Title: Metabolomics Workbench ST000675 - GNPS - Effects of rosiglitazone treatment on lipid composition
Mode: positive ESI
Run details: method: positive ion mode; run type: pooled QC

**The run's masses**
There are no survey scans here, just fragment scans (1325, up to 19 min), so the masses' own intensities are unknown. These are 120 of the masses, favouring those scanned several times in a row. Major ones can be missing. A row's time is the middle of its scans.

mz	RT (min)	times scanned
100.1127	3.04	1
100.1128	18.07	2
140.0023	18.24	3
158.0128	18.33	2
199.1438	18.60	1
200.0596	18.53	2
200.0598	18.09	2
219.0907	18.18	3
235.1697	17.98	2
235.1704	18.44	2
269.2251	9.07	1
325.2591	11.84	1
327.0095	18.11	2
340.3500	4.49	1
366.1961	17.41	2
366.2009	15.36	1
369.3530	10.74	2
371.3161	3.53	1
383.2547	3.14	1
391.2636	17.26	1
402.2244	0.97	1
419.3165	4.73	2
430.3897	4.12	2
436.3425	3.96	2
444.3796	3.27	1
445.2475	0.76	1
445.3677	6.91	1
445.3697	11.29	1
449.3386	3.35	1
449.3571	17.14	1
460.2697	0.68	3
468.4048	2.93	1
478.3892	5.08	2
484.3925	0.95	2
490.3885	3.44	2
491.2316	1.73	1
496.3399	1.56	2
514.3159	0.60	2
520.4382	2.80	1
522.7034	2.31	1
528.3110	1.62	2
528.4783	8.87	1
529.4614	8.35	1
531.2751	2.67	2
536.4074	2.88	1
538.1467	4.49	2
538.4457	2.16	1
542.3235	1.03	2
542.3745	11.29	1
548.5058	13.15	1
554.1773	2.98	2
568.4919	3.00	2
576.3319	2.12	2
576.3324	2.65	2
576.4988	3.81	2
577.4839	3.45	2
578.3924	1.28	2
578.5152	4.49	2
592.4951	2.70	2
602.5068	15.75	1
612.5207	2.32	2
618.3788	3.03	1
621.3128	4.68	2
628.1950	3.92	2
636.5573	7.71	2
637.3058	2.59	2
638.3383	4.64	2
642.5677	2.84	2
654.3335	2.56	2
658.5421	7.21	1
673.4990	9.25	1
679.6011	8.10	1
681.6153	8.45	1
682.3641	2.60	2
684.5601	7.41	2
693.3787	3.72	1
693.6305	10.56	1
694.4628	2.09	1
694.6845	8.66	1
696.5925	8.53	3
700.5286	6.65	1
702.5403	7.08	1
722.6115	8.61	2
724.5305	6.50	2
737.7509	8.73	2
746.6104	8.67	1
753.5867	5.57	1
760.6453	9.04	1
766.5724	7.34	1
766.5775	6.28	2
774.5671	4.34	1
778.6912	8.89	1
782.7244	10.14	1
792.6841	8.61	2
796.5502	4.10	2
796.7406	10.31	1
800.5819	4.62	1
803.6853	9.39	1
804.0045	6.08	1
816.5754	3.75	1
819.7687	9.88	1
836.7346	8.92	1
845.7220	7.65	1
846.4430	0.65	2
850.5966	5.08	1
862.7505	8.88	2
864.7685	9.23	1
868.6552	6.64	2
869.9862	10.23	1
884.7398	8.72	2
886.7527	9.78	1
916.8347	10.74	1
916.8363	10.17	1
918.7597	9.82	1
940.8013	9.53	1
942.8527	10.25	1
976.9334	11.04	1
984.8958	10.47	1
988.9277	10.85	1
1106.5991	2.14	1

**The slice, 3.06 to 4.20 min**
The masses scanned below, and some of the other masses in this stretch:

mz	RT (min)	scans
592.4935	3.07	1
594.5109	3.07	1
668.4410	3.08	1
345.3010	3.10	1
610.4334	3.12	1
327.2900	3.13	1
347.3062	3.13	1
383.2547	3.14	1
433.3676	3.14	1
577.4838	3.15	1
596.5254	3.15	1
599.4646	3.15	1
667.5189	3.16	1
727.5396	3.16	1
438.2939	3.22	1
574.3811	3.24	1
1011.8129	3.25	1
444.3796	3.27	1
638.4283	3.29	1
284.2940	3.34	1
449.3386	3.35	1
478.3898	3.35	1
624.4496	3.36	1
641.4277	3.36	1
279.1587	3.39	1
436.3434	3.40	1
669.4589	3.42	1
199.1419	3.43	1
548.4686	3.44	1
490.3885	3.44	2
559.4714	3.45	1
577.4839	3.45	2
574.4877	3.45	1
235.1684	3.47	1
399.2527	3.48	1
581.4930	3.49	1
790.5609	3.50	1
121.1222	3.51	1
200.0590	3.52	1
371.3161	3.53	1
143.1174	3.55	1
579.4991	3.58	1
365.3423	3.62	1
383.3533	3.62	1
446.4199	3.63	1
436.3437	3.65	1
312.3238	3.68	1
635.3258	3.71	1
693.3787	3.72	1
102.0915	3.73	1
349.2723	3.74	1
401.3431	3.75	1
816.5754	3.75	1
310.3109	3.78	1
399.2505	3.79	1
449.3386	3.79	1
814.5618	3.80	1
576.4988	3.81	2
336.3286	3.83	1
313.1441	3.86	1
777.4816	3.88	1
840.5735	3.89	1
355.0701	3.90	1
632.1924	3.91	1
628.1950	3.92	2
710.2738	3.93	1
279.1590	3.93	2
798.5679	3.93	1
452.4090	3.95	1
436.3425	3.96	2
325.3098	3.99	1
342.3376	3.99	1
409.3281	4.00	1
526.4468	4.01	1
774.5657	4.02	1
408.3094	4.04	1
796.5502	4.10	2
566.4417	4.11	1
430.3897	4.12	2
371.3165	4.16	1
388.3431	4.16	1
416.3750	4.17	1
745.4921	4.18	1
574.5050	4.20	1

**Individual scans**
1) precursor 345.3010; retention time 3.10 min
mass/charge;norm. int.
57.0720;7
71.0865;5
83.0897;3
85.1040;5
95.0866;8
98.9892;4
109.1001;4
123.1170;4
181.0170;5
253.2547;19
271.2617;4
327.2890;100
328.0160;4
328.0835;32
A weak lead: MG 17:0, C20H40O4, [M+H]+. A better scan would help confirm this. Confidence 0.50.
Annotated peaks: 71.0865 = C5H11+; 95.0866 = C7H11+; 123.1170 = C9H15+; 253.2547 = C17H33O+ (loss of C3H8O3); 327.2890 = C20H39O3+ (loss of H2O)

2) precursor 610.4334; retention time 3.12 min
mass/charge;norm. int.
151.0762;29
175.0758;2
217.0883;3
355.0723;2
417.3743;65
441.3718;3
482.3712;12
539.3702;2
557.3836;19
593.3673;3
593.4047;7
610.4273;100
Mass differences fit NH3 to 593.4047. Ranked ion formulas (unconfirmed): C34H60NO8+, score 0.81. Top candidate: [M+NH4]+ of C34H56O8. Assuming C34H60NO8+: fragment formulas: 593.4047 C34H57O8+, 557.3836 C34H53O6+, 482.3712 C24H52NO8+, 441.3718 C30H49O2+, 417.3743 C28H49O2+, 151.0762 C9H11O2+.

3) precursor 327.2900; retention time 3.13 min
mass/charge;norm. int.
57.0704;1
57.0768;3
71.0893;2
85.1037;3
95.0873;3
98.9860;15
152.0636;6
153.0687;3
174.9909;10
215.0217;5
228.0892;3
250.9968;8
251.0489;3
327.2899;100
Comes out with scan 1, and together they fit one molecule, C20H40O4, as [M+H]+ there and [M+H-H2O]+ here. That would make the ion C20H39O3+.

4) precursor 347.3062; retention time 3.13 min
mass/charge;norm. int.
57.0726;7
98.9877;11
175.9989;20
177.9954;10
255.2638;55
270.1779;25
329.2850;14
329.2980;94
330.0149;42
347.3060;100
Ion formula probably C22H39N2O+.

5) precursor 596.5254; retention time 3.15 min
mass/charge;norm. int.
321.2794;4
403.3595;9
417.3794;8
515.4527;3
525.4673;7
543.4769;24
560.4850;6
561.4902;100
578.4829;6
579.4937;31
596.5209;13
Ion formula probably C36H70NO5+. Confidence 0.76.
Annotated peaks: 525.4673 = C36H61O2+; 543.4769 = C36H63O3+ (loss of 2 H2O + NH3); 561.4902 = C36H65O4+ (loss of H2O + NH3); 596.5209 = C36H70NO5+ (precursor)

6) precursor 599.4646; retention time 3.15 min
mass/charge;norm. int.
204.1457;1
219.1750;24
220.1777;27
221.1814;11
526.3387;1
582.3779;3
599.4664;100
Ion formula probably C36H64NaO5+. Another ion of the same compound would help confirm this.

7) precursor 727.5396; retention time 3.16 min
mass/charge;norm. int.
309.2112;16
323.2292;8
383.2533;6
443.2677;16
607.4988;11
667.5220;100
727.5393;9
Mass differences fit C2H4O2 to 667.5220. Ranked ion formulas (unconfirmed): C40H76N2O7P+, score 0.16.

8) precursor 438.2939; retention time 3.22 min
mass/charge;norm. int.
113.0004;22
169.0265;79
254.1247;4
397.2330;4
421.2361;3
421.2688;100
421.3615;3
Mass differences fit NH3 to 421.2688. Ranked ion formulas (unconfirmed): C21H41N3NaO5+, score 0.38.

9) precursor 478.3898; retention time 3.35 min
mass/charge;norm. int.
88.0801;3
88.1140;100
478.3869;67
Ion formula C29H52NO4+; adduct and structure open. A better scan would help confirm this.

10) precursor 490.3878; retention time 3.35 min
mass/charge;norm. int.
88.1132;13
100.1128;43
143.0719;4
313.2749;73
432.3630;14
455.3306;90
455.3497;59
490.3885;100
Ion formula probably C30H52NO4+. A better scan would help confirm this.

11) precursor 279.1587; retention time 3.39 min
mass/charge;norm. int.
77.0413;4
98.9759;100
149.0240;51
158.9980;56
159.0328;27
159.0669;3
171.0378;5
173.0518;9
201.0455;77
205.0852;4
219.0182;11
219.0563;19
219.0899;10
Reads as calcium adduct ion (CaC10H27N2O4+). Confidence 0.73.

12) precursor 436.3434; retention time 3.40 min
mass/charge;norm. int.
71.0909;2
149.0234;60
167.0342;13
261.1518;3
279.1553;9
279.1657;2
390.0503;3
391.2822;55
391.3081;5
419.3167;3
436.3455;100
Ion formula probably C26H46NO4+. The call may need more than this one scan. Confidence 0.65.
Annotated peaks: 149.0234 = C8H5O3+; 167.0342 = C8H7O4+; 419.3167 = C26H43O4+ (loss of NH3); 436.3455 = C26H46NO4+ (precursor)

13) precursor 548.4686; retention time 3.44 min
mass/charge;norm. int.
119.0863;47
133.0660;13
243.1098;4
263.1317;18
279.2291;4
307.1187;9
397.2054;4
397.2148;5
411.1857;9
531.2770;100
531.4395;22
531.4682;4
Mass differences fit NH3 to 531.4395. By mass alone: 119.0863 C9H11+.

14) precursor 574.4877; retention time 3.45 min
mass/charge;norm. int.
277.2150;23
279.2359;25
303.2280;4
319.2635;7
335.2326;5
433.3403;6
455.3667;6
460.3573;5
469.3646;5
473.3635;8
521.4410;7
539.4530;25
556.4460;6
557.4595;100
Ion formula C36H64NO4+; adduct and structure open. A better scan would help confirm this. Confidence 0.97.
Annotated peaks: 319.2635 = C21H35O2+; 473.3635 = C30H49O4+ (loss of C6H15N); 521.4410 = C36H57O2+ (loss of 2 H2O + NH3); 557.4595 = C36H61O4+ (loss of NH3)
Candidates for C36H60O4 [M+NH4]+, with the chance of each: CCC=CCC=CCC=CCCCCCCCC(=O)OOC(=O)CCCCCCCC=CCC=CCCCCC (0.06); CCC=CCC=CCC=CCCCCCCCC(=O)OC(CCCCCCC=CCC=CCCCCC)C(=O)O (0.04); C=CCCCCC1C=CC(CCCCCCCC(=O)O)C(C=CCCCCCCCC(=O)O)C1CCCCC=C (0.03); not listed (0.87)

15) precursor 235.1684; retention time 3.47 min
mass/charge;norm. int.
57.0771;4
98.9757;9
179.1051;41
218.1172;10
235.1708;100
Ion formula probably C15H23O2+. A better scan would help confirm this.

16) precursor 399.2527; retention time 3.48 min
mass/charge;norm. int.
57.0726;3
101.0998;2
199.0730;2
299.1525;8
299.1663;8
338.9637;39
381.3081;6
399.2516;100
Ion formula probably C18H40O7P+.

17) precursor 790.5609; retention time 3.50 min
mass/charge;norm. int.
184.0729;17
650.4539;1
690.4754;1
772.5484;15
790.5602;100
Ion formula probably C42H81NO10P+. Confidence 0.90.
Annotated peaks: 184.0729 = C5H15NO4P+; 690.4754 = C36H69NO9P+ (loss of C6H12O); 772.5484 = C42H79NO9P+ (loss of H2O); 790.5602 = C42H81NO10P+ (precursor)

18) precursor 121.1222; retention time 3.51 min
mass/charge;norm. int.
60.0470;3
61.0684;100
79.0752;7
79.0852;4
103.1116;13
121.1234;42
Ion formula probably C6H17O2+. Some main peaks are unassigned, so the spectrum may be mixed.

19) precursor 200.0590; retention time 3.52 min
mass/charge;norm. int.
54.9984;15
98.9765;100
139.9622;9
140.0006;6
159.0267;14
Reads as calcium adduct ion (CaC7H14NO3+). Confidence 0.58.

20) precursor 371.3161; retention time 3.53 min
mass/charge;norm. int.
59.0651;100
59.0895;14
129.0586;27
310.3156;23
Ion formula probably C22H43O4+. Another ion of the same compound would help confirm this.

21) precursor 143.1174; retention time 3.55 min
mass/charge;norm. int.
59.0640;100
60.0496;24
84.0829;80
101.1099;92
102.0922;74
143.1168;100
Ion formula probably C7H15N2O+. The call may need more than this one scan.

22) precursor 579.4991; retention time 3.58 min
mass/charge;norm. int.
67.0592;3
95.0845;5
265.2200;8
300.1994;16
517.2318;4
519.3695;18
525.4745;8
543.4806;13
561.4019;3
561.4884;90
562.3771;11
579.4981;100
Ion formula probably C36H67O5+. Confidence 0.85.
Annotated peaks: 543.4806 = C36H63O3+ (loss of 2 H2O); 561.4884 = C36H65O4+ (loss of H2O); 579.4981 = C36H67O5+ (precursor)

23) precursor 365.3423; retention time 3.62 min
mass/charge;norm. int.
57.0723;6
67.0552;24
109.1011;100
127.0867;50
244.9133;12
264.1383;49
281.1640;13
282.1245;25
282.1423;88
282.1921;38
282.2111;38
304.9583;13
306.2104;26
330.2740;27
Ion formula probably C24H45O2+.

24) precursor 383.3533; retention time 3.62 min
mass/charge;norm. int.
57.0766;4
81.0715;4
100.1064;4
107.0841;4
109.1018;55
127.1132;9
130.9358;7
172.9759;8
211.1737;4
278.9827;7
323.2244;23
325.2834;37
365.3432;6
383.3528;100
Ion formula probably C24H47O3+.

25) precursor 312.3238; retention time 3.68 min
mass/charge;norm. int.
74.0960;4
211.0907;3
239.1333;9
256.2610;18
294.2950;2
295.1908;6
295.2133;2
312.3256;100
Mass differences fit C4H8 to 256.2610. By mass alone: 74.0960 C4H12N+.

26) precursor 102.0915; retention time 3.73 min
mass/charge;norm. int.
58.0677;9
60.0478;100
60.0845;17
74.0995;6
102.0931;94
Ion formula probably C5H12NO+.

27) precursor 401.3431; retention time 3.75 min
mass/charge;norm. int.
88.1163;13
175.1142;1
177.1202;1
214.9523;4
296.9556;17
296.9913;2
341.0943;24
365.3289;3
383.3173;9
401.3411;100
Ion formula C27H45O2+; adduct and structure open. A better scan would help confirm this.

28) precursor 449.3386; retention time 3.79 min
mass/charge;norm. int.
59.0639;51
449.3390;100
Ion formula probably C29H46NaO2+. Another ion of the same compound would help confirm this.

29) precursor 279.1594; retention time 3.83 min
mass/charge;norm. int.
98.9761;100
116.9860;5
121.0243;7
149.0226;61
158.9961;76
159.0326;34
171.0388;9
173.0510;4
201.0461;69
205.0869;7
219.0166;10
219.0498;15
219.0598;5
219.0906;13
Ion formula probably C16H23O4+. May be an in-source fragment. Some main peaks are unassigned, so the spectrum may be mixed.

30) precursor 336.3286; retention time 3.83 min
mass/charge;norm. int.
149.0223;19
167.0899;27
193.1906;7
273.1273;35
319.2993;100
Ion formula probably C22H42NO+. A better scan would help confirm this. Confidence 0.85.
Annotated peaks: 319.2993 = C22H39O+ (loss of NH3)

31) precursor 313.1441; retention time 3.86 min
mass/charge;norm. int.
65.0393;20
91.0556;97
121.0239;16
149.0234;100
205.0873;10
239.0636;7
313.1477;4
[M+H]+ of C19H20O4; probably Benzyl butyl phthalate, CCCCOC(=O)c1ccccc1C(=O)OCc1ccccc1 or a near isomer. Confidence 0.80.
Annotated peaks: 65.0393 = C5H5+; 91.0556 = C7H7+; 149.0234 = C8H5O3+ (loss of C11H16O); 205.0873 = C12H13O3+ (loss of C7H8O); 313.1477 = C19H21O4+ (precursor)
Candidates for C19H20O4 [M+H]+, with the chance of each: Benzyl butyl phthalate, CCCCOC(=O)c1ccccc1C(=O)OCc1ccccc1 (0.44); not listed (0.56)

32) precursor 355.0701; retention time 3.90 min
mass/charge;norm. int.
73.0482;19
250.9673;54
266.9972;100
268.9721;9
Likely siloxane background ion. Confidence 0.95.

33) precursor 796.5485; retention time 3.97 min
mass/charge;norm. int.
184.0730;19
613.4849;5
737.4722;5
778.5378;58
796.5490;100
Ion formula probably C44H79NO9P+. Confidence 0.58.
Annotated peaks: 184.0730 = C5H15NO4P+; 778.5378 = C44H77NO8P+ (loss of H2O); 796.5490 = C44H79NO9P+ (precursor)

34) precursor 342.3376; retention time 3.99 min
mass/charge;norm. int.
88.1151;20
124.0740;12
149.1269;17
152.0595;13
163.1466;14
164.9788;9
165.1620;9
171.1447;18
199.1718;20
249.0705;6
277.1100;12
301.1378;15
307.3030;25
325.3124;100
Ion formula C21H44NO2+; adduct and structure open.

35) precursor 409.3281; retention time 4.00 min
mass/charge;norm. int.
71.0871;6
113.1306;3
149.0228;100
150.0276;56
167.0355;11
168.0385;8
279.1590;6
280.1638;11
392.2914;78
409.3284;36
Ion formula probably C23H46NaO4+. Another ion of the same compound would help confirm this.

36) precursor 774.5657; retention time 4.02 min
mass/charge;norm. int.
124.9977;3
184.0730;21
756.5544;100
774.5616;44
A weak lead: PC 34:2;O, C42H80NO9P, [M+H]+. Confidence 0.53.
Annotated peaks: 184.0730 = C5H15NO4P+; 756.5544 = C42H79NO8P+ (loss of H2O); 774.5616 = C42H81NO9P+ (precursor)

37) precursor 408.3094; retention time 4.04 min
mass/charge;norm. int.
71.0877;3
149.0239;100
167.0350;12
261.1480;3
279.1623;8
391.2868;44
C24H42NO4+; most likely C24H38O4 as [M+NH4]+. No structure assigned. Confidence 0.87.
Annotated peaks: 149.0239 = C8H5O3+; 167.0350 = C8H7O4+; 279.1623 = C16H23O4+ (loss of C8H19N); 391.2868 = C24H39O4+ (loss of NH3)

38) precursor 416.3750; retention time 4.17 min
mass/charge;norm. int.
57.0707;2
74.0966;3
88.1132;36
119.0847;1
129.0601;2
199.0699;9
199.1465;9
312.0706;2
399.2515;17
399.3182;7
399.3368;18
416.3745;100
By mass alone: 88.1132 C5H14N+, 74.0966 C4H12N+.

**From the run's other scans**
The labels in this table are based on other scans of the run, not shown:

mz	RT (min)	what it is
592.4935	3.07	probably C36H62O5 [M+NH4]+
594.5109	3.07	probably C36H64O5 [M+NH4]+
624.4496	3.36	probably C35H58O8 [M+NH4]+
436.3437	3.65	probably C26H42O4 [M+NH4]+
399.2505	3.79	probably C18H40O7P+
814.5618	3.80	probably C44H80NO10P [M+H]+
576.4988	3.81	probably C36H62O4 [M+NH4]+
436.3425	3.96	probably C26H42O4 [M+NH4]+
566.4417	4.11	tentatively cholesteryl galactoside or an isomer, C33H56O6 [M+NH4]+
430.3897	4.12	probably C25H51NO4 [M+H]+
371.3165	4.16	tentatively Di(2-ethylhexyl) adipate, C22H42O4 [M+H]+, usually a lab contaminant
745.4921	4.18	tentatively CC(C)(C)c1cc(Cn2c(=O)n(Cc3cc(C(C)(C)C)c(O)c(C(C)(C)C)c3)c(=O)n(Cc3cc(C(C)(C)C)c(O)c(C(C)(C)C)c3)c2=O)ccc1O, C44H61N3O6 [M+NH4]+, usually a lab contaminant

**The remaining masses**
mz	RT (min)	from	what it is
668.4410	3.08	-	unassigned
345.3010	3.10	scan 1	tentatively MG 17:0, C20H40O4 [M+H]+
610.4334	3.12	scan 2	unassigned
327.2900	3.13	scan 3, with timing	probably [M+H-H2O]+ of the molecule that gives 345.3010 (tentatively MG 17:0)
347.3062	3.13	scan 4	tentatively C22H39N2O+
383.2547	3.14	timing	probably [M+K]+ of the molecule that gives 345.3010 (tentatively MG 17:0)
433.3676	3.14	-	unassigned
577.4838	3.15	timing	probably [M+H]+ of the molecule that gives 594.5109 (C36H64O5)
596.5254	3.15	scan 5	tentatively C36H70NO5+
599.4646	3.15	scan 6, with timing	probably [M+Na]+ of the molecule that gives 594.5109 (C36H64O5)
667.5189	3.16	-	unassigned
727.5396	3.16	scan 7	unassigned
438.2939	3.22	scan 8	unassigned
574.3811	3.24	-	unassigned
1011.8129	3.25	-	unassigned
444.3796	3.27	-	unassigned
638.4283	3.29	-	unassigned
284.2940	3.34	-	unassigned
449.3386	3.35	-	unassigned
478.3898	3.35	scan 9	probably C29H52NO4+
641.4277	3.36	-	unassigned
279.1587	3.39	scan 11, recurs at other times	probably a calcium adduct ion (perhaps background, or a peak's tail)
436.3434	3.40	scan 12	tentatively C26H46NO4+
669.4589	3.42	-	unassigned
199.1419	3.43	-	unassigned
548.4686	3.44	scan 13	unassigned
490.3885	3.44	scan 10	tentatively C30H52NO4+
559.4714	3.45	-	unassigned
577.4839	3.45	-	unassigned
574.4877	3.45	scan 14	probably C36H64NO4+
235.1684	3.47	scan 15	tentatively C15H23O2+
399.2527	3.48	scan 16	tentatively C18H40O7P+
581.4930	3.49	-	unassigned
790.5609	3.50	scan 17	tentatively C42H81NO10P+
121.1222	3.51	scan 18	tentatively C6H17O2+ (the spectrum may be mixed)
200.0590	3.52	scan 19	probably a calcium adduct ion
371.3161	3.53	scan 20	tentatively C22H43O4+
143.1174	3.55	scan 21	tentatively C7H15N2O+
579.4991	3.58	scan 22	tentatively C36H67O5+
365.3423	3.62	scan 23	tentatively C24H45O2+
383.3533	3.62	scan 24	tentatively C24H47O3+
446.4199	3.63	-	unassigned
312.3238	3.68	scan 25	unassigned
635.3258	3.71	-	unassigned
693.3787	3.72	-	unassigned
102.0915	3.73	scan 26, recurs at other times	tentatively C5H12NO+ (perhaps background, or a peak's tail)
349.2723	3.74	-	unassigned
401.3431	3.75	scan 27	probably C27H45O2+
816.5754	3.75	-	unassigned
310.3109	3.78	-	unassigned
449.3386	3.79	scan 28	tentatively C29H46NaO2+
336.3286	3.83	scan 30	tentatively C22H42NO+
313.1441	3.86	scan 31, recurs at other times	likely Benzyl butyl phthalate or an isomer, C19H20O4 [M+H]+, usually a lab contaminant (perhaps background, or a peak's tail)
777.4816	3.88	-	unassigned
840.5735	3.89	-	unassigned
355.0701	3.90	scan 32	probably a siloxane background ion
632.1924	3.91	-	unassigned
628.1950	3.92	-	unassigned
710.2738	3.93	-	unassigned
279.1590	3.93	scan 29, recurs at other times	tentatively C16H23O4+ (the spectrum may be mixed) (perhaps background, or a peak's tail)
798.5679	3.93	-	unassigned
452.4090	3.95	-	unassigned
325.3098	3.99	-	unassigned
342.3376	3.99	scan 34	probably C21H44NO2+
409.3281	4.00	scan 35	tentatively C23H46NaO4+
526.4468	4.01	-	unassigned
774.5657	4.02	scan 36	tentatively PC 34:2;O, C42H80NO9P [M+H]+
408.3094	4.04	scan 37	probably C24H38O4 [M+NH4]+
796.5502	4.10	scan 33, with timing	tentatively C44H79NO9P+, though it may just be [M+Na]+ of the molecule that gives 774.5657 (tentatively PC 34:2;O)
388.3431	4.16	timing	probably [M+NH4]+ of the molecule that gives 371.3165 (tentatively Di(2-ethylhexyl) adipate), usually a lab contaminant
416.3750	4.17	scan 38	unassigned
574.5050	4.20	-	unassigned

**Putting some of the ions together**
- At 3.07 min, 3 masses probably come from one molecule, C36H64O5: 594.5109 [M+NH4]+, 577.4838 [M+H]+ and 599.4646 [M+Na]+.
- At 3.10 min, 3 masses probably come from one molecule, tentatively MG 17:0 (C20H40O4): 345.3010 [M+H]+, 383.2547 [M+K]+ and 327.2900 [M+H-H2O]+.
- At 4.16 min, 2 masses probably come from one molecule, tentatively Di(2-ethylhexyl) adipate (C22H42O4), usually a lab contaminant: 371.3165 [M+H]+ and 388.3431 [M+NH4]+.